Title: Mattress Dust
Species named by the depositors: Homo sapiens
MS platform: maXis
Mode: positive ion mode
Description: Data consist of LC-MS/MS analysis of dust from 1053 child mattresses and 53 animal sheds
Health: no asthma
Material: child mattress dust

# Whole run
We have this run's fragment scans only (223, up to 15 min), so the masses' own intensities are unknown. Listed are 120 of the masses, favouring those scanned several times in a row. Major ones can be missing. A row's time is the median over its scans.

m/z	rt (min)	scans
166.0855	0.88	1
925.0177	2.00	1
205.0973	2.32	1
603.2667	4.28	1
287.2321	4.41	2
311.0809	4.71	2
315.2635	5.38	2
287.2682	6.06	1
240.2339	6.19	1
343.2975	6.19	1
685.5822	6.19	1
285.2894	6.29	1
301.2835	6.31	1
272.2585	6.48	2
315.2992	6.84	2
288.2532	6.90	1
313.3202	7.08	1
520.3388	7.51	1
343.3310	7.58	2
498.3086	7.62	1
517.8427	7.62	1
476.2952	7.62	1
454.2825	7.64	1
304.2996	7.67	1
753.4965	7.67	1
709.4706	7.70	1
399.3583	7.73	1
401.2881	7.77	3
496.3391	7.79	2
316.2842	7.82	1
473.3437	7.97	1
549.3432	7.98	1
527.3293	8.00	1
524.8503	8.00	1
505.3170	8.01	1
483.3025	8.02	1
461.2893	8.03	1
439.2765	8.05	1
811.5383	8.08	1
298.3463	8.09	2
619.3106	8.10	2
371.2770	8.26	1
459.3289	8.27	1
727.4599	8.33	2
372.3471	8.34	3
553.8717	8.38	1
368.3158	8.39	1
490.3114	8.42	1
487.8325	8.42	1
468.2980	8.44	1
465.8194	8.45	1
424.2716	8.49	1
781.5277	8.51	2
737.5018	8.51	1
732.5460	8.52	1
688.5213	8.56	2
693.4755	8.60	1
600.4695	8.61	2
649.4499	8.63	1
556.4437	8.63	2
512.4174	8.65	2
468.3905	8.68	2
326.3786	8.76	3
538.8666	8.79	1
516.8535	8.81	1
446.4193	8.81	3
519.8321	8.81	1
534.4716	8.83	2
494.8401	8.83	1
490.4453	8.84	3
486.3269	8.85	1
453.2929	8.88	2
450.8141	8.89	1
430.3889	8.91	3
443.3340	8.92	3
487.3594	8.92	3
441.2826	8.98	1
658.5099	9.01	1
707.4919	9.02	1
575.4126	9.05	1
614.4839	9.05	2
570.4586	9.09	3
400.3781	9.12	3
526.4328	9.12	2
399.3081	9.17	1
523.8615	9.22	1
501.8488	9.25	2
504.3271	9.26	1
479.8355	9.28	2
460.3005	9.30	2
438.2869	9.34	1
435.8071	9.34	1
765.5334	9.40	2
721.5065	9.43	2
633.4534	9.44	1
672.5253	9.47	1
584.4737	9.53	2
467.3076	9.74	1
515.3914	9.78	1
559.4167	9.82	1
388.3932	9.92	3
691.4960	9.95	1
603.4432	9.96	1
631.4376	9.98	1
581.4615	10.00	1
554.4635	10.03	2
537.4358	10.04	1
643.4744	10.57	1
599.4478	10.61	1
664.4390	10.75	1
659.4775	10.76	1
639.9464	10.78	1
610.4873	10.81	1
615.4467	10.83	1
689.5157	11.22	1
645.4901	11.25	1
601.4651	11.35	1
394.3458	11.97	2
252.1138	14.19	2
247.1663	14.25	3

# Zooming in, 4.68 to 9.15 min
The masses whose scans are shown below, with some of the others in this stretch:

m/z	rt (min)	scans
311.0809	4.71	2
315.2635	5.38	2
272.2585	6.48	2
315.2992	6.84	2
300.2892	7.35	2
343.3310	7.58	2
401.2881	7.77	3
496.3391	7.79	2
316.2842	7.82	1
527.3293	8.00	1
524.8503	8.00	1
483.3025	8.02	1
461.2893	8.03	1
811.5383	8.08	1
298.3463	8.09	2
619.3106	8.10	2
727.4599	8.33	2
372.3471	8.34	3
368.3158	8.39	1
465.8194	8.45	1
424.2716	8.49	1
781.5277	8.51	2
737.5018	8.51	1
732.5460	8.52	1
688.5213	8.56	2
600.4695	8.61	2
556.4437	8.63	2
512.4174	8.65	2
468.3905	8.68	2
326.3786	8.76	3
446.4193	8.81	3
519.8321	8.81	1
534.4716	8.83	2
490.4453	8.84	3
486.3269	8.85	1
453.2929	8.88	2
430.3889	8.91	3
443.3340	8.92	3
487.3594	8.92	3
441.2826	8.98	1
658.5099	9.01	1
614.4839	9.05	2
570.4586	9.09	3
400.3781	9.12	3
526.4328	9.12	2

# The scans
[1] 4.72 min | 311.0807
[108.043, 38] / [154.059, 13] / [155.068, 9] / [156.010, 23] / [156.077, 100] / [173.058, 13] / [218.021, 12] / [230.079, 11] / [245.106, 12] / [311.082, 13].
[M+H]+ of C12H14N4O4S, probably Sulfadimethoxine, COc1cc(NS(=O)(=O)c2ccc(N)cc2)nc(OC)n1. Confidence 0.78. Likely class: Benzene and substituted derivatives.
Peak assignments:
  m/z 108.043 C6H6NO+
  m/z 154.059 C6H8N3O2+ (piece *Nc1cc(OC)nc(OC)n1)
  m/z 156.077 C6H10N3O2+ (piece *Nc1cc(OC)nc(OC)n1)
  m/z 245.106 C12H13N4O2+ loss of H2O2S
  m/z 311.082 C12H15N4O4S+ precursor
Chance of each structure for C12H14N4O4S [M+H]+:
  Sulfadimethoxine, COc1cc(NS(=O)(=O)c2ccc(N)cc2)nc(OC)n1 (78%)
  sulphamoprine, COc1cc(OC)nc(NS(=O)(=O)c2ccc(N)cc2)n1 (9%)
  Sulfadoxine, COc1ncnc(NS(=O)(=O)c2ccc(N)cc2)c1OC (5%)
  other (8%)

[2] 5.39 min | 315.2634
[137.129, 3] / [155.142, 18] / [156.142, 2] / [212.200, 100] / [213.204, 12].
Tentatively 2-[3-(decanoylamino)propyl-dimethylazaniumyl]acetate, CCCCCCCCCC(=O)NCCC[N+](C)(C)CC(=O)[O-] (C17H34N2O3, [M+H]+). Confidence 0.54.
Peak assignments:
  m/z 155.142 C10H19O+
  m/z 212.200 C13H26NO+
Chance of each structure for C17H34N2O3 [M+H]+:
  2-[3-(decanoylamino)propyl-dimethylazaniumyl]acetate, CCCCCCCCCC(=O)NCCC[N+](C)(C)CC(=O)[O-] (54%)
  other (46%)

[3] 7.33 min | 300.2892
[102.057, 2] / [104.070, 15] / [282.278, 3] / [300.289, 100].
Ion C18H38NO2+, likely [M+H]+ of C18H37NO2; structure open. Confidence 0.74.
Peak assignments:
  m/z 102.057 C4H8NO2+
  m/z 104.070 C4H10NO2+
  m/z 282.278 C18H36NO+ loss of H2O
  m/z 300.289 C18H38NO2+ precursor
Chance of each structure:
  3-dehydro-sphinganine, CCCCCCCCCCCCCCCC(=O)C(N)CO as [M+H]+ (6%)
  carboxymethyl-dimethyl-tetradecylazanium, CCCCCCCCCCCCCC[N+](C)(C)CC(=O)O as [M]+ (4%)
  other (90%)

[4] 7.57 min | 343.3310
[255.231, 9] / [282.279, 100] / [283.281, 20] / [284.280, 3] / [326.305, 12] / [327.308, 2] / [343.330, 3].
Ion C20H43N2O2+, likely [M+H]+ of C20H42N2O2; structure open. Confidence 0.99.
Peak assignments:
  m/z 255.231 C16H31O2+ loss of C4H12N2
  m/z 282.279 C18H36NO+ loss of C2H7NO
  m/z 326.305 C20H40NO2+ loss of NH3
  m/z 343.330 C20H43N2O2+ precursor

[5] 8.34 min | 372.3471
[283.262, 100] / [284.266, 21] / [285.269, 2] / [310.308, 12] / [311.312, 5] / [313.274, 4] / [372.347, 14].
Ion C22H46NO3+, likely [M+H]+ of C22H45NO3; structure open. Confidence 0.82.
Peak assignments:
  m/z 283.262 C18H35O2+ loss of C4H11NO
  m/z 310.308 C20H40NO+ loss of C2H6O2
  m/z 372.347 C22H46NO3+ precursor
Chance of each structure for C22H46NO3 [M]+:
  2-hexadecanoyloxyethyl-(2-hydroxyethyl)-dimethylazanium, CCCCCCCCCCCCCCCC(=O)OCC[N+](C)(C)CCO (11%)
  other (89%)

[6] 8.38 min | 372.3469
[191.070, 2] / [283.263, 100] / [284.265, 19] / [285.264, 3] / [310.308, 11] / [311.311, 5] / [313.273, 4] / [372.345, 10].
Ion C22H46NO3+, likely [M+H]+ of C22H45NO3; structure open. Confidence 0.81.
Peak assignments:
  m/z 283.263 C18H35O2+ loss of C4H11NO
  m/z 310.308 C20H40NO+ loss of C2H6O2
  m/z 313.273 C19H37O3+ loss of C3H9N
  m/z 372.345 C22H46NO3+ precursor
Chance of each structure for C22H46NO3 [M]+:
  2-hexadecanoyloxyethyl-(2-hydroxyethyl)-dimethylazanium, CCCCCCCCCCCCCCCC(=O)OCC[N+](C)(C)CCO (11%)
  other (89%)

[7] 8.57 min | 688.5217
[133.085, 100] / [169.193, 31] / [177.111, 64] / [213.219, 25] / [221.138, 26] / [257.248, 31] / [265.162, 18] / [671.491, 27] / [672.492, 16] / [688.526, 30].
Tentatively CCCCCCCCCCCCOCCOCCOCCOCCOCCOCCOCCOCCOCCOCCOCCO or a related isomer (C34H70O12, [M+NH4]+). Confidence 0.61. Likely class: Organooxygen compounds.
Peak assignments:
  m/z 133.085 C6H13O3+
  m/z 169.193 C12H25+
  m/z 221.138 C10H21O5+
  m/z 257.248 C16H33O2+
  m/z 671.491 C34H71O12+ loss of NH3
  m/z 672.492 C33H70NO12+ loss of CH4
  m/z 688.526 C34H74NO12+ precursor

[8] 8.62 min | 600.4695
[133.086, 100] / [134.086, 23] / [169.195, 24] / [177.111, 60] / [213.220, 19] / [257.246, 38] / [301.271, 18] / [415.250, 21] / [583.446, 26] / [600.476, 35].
Tentatively Polidocanol, CCCCCCCCCCCCOCCOCCOCCOCCOCCOCCOCCOCCOCCO or a related isomer (C30H62O10, [M+NH4]+). Confidence 0.58. Likely class: Organooxygen compounds.
Peak assignments:
  m/z 133.086 C6H13O3+
  m/z 169.195 C12H25+
  m/z 213.220 C14H29O+
  m/z 257.246 C16H33O2+
  m/z 301.271 C18H37O3+
  m/z 415.250 C18H39O10+
  m/z 583.446 C30H63O10+ loss of NH3

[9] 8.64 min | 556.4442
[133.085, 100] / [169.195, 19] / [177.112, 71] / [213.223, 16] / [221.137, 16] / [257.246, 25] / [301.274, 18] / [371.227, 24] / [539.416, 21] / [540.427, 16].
Tentatively Octaethylene glycol monododecyl ether, CCCCCCCCCCCCOCCOCCOCCOCCOCCOCCOCCOCCO or a related isomer (C28H58O9, [M+NH4]+). Confidence 0.59. Likely class: Organooxygen compounds.
Peak assignments:
  m/z 133.085 C6H13O3+
  m/z 169.195 C12H25+
  m/z 213.223 C14H29O+
  m/z 221.137 C10H21O5+
  m/z 257.246 C16H33O2+
  m/z 301.274 C18H37O3+
  m/z 371.227 C16H35O9+
  m/z 539.416 C28H59O9+ loss of NH3

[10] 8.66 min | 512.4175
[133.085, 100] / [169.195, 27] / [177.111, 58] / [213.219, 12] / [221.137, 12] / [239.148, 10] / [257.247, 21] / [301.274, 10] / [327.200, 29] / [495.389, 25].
Tentatively Dodecylheptaglycol, CCCCCCCCCCCCOCCOCCOCCOCCOCCOCCOCCO or a related isomer (C26H54O8, [M+NH4]+). Confidence 0.64. Likely class: Organooxygen compounds.
Peak assignments:
  m/z 133.085 C6H13O3+
  m/z 169.195 C12H25+
  m/z 213.219 C14H29O+
  m/z 221.137 C10H21O5+
  m/z 239.148 C10H23O6+
  m/z 257.247 C16H33O2+
  m/z 327.200 C14H31O8+
  m/z 495.389 C26H55O8+ loss of NH3

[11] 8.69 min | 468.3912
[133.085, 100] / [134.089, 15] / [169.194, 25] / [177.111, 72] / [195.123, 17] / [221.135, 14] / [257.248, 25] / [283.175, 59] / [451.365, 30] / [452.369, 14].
Tentatively Hexaethylene glycol monododecyl ether, CCCCCCCCCCCCOCCOCCOCCOCCOCCOCCO or a related isomer (C24H50O7, [M+NH4]+). Confidence 0.53. Likely class: Organooxygen compounds.
Peak assignments:
  m/z 169.194 C12H25+
  m/z 195.123 C8H19O5+
  m/z 257.248 C16H33O2+
  m/z 283.175 C12H27O7+
  m/z 451.365 C24H51O7+ loss of NH3

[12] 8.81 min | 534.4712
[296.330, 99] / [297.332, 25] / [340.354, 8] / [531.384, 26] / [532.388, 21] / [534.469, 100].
Candidate ion formulas, none certain: C37H60NO+, score 0.13. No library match.

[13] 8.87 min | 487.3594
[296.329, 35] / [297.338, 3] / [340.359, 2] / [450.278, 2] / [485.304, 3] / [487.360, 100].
Ion formula probably C25H52NaO7+. Another ion of the same compound would help confirm this.

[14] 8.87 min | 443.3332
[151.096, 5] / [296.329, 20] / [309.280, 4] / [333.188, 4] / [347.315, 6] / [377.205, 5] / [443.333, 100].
Ion formula probably C23H48NaO6+. Another ion of the same compound would help confirm this.

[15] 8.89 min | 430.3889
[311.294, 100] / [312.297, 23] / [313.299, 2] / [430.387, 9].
Tentatively bis(2-hydroxyethyl)-methyl-(2-octadecanoyloxyethyl)azanium, CCCCCCCCCCCCCCCCCC(=O)OCC[N+](C)(CCO)CCO or a related isomer (C25H52NO4, [M]+). Confidence 0.62.
Peak assignments:
  m/z 311.294 C20H39O2+
  m/z 430.387 C25H52NO4+ precursor

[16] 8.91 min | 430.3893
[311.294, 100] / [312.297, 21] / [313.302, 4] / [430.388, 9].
Tentatively bis(2-hydroxyethyl)-methyl-(2-octadecanoyloxyethyl)azanium, CCCCCCCCCCCCCCCCCC(=O)OCC[N+](C)(CCO)CCO or a related isomer (C25H52NO4, [M]+). Confidence 0.62.
Peak assignments:
  m/z 311.294 C20H39O2+
  m/z 430.388 C25H52NO4+ precursor

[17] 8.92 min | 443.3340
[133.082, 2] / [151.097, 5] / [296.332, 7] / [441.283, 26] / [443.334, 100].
The ion is C23H48NaO6+. Another ion of the same compound would help confirm this.

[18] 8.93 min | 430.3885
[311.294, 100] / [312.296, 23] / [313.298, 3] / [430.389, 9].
Tentatively bis(2-hydroxyethyl)-methyl-(2-octadecanoyloxyethyl)azanium, CCCCCCCCCCCCCCCCCC(=O)OCC[N+](C)(CCO)CCO or a related isomer (C25H52NO4, [M]+). Confidence 0.62.
Peak assignments:
  m/z 311.294 C20H39O2+
  m/z 430.389 C25H52NO4+ precursor

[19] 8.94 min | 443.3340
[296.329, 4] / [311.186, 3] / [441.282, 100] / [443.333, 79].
The ion is C23H48NaO6+. Another ion of the same compound would help confirm this.

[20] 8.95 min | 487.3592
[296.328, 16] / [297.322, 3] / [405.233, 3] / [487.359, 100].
The ion is C25H52NaO7+. Another ion of the same compound would help confirm this.

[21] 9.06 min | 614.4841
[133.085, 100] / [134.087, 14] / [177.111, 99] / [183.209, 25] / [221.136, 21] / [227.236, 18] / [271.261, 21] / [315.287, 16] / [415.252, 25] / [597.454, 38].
Tentatively CCCCCCCCCCCCCOCCOCCOCCOCCOCCOCCOCCOCCOCCO or a related isomer (C31H64O10, [M+NH4]+). Confidence 0.50. Likely class: Organooxygen compounds.
Peak assignments:
  m/z 133.085 C6H13O3+
  m/z 183.209 C13H27+
  m/z 221.136 C10H21O5+
  m/z 227.236 C15H31O+
  m/z 271.261 C17H35O2+
  m/z 315.287 C19H39O3+
  m/z 415.252 C18H39O10+
  m/z 597.454 C31H65O10+ loss of NH3
Chance of each structure for C31H64O10 [M+NH4]+:
  CCCCCCCCCCCCCOCCOCCOCCOCCOCCOCCOCCOCCOCCO (37%)
  CC(C)CCCCCCCCCCOCCOCCOCCOCCOCCOCCOCCOCCOCCO (6%)
  CCCCCCCCCCC(C)COCCOCCOCCOCCOCCOCCOCCOCCOCCO (4%)
  other (53%)

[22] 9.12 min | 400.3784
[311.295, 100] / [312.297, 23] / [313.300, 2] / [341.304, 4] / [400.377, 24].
Tentatively 2-hydroxyethyl-dimethyl-(2-octadecanoyloxyethyl)azanium, CCCCCCCCCCCCCCCCCC(=O)OCC[N+](C)(C)CCO or a related isomer (C24H50NO3, [M]+). Confidence 0.59.
Peak assignments:
  m/z 311.295 C20H39O2+ loss of C4H11NO
  m/z 341.304 C21H41O3+ loss of C3H9N
  m/z 400.377 C24H50NO3+ precursor

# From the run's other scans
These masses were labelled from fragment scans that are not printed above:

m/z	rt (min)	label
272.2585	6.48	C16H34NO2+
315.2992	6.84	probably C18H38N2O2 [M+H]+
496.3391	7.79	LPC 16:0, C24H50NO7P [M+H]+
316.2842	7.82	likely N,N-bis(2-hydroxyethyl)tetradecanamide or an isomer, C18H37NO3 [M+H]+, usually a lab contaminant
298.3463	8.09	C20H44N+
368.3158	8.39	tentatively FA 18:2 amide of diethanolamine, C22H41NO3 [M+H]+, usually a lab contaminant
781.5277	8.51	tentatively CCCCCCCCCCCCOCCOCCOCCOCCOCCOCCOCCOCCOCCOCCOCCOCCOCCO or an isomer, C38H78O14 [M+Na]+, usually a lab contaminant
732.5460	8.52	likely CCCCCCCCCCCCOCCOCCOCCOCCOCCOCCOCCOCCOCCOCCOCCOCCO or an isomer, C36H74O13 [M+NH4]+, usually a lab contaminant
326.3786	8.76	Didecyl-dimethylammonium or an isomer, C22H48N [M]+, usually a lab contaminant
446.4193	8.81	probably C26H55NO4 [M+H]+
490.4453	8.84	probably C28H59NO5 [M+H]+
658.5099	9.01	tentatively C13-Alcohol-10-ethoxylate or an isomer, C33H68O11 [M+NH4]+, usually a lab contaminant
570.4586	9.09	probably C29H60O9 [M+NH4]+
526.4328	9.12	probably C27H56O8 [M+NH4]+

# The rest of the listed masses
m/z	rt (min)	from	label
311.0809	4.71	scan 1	likely Sulfadimethoxine, C12H14N4O4S [M+H]+, often an added standard
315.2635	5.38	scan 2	tentatively 2-[3-(decanoylamino)propyl-dimethylazaniumyl]acetate, C17H34N2O3 [M+H]+, usually a lab contaminant
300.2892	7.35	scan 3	probably C18H37NO2 [M+H]+
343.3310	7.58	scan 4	probably C20H42N2O2 [M+H]+
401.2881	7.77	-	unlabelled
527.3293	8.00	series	likely a PEG-type polymer or detergent, one of a series 44.026 Da apart in neutral mass
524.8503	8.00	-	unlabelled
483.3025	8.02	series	likely a PEG-type polymer or detergent, one of a series 44.026 Da apart in neutral mass
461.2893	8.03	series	likely a PEG-type polymer or detergent, one of a series 44.026 Da apart in neutral mass
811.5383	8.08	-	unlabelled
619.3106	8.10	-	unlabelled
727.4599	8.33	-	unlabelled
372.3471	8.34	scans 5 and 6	probably C22H45NO3 [M+H]+
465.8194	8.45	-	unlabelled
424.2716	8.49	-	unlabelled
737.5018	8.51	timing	probably [M+Na]+ of the molecule that gives 732.5460 (C36H74O13), usually a lab contaminant
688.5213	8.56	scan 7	tentatively CCCCCCCCCCCCOCCOCCOCCOCCOCCOCCOCCOCCOCCOCCOCCO or an isomer, C34H70O12 [M+NH4]+, usually a lab contaminant
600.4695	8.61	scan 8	tentatively Polidocanol or an isomer, C30H62O10 [M+NH4]+, usually a lab contaminant
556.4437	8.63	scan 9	tentatively Octaethylene glycol monododecyl ether or an isomer, C28H58O9 [M+NH4]+, usually a lab contaminant
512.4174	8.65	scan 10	tentatively Dodecylheptaglycol or an isomer, C26H54O8 [M+NH4]+, usually a lab contaminant
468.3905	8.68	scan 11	tentatively Hexaethylene glycol monododecyl ether or an isomer, C24H50O7 [M+NH4]+, usually a lab contaminant
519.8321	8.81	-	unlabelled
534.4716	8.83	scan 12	unlabelled
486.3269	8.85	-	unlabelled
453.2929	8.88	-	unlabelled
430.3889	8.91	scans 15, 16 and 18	tentatively bis(2-hydroxyethyl)-methyl-(2-octadecanoyloxyethyl)azanium or an isomer, C25H52NO4 [M]+, usually a lab contaminant
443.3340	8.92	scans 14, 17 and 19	tentatively C23H48NaO6+
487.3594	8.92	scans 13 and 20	tentatively C25H52NaO7+
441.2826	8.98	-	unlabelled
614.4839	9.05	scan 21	tentatively CCCCCCCCCCCCCOCCOCCOCCOCCOCCOCCOCCOCCOCCO or an isomer, C31H64O10 [M+NH4]+, usually a lab contaminant
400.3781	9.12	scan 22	tentatively 2-hydroxyethyl-dimethyl-(2-octadecanoyloxyethyl)azanium or an isomer, C24H50NO3 [M]+, usually a lab contaminant

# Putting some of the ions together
- At 8.52 min, 2 masses probably come from one molecule, likely CCCCCCCCCCCCOCCOCCOCCOCCOCCOCCOCCOCCOCCOCCOCCOCCO or an isomer (C36H74O13), usually a lab contaminant: 732.5460 [M+NH4]+ and 737.5018 [M+Na]+.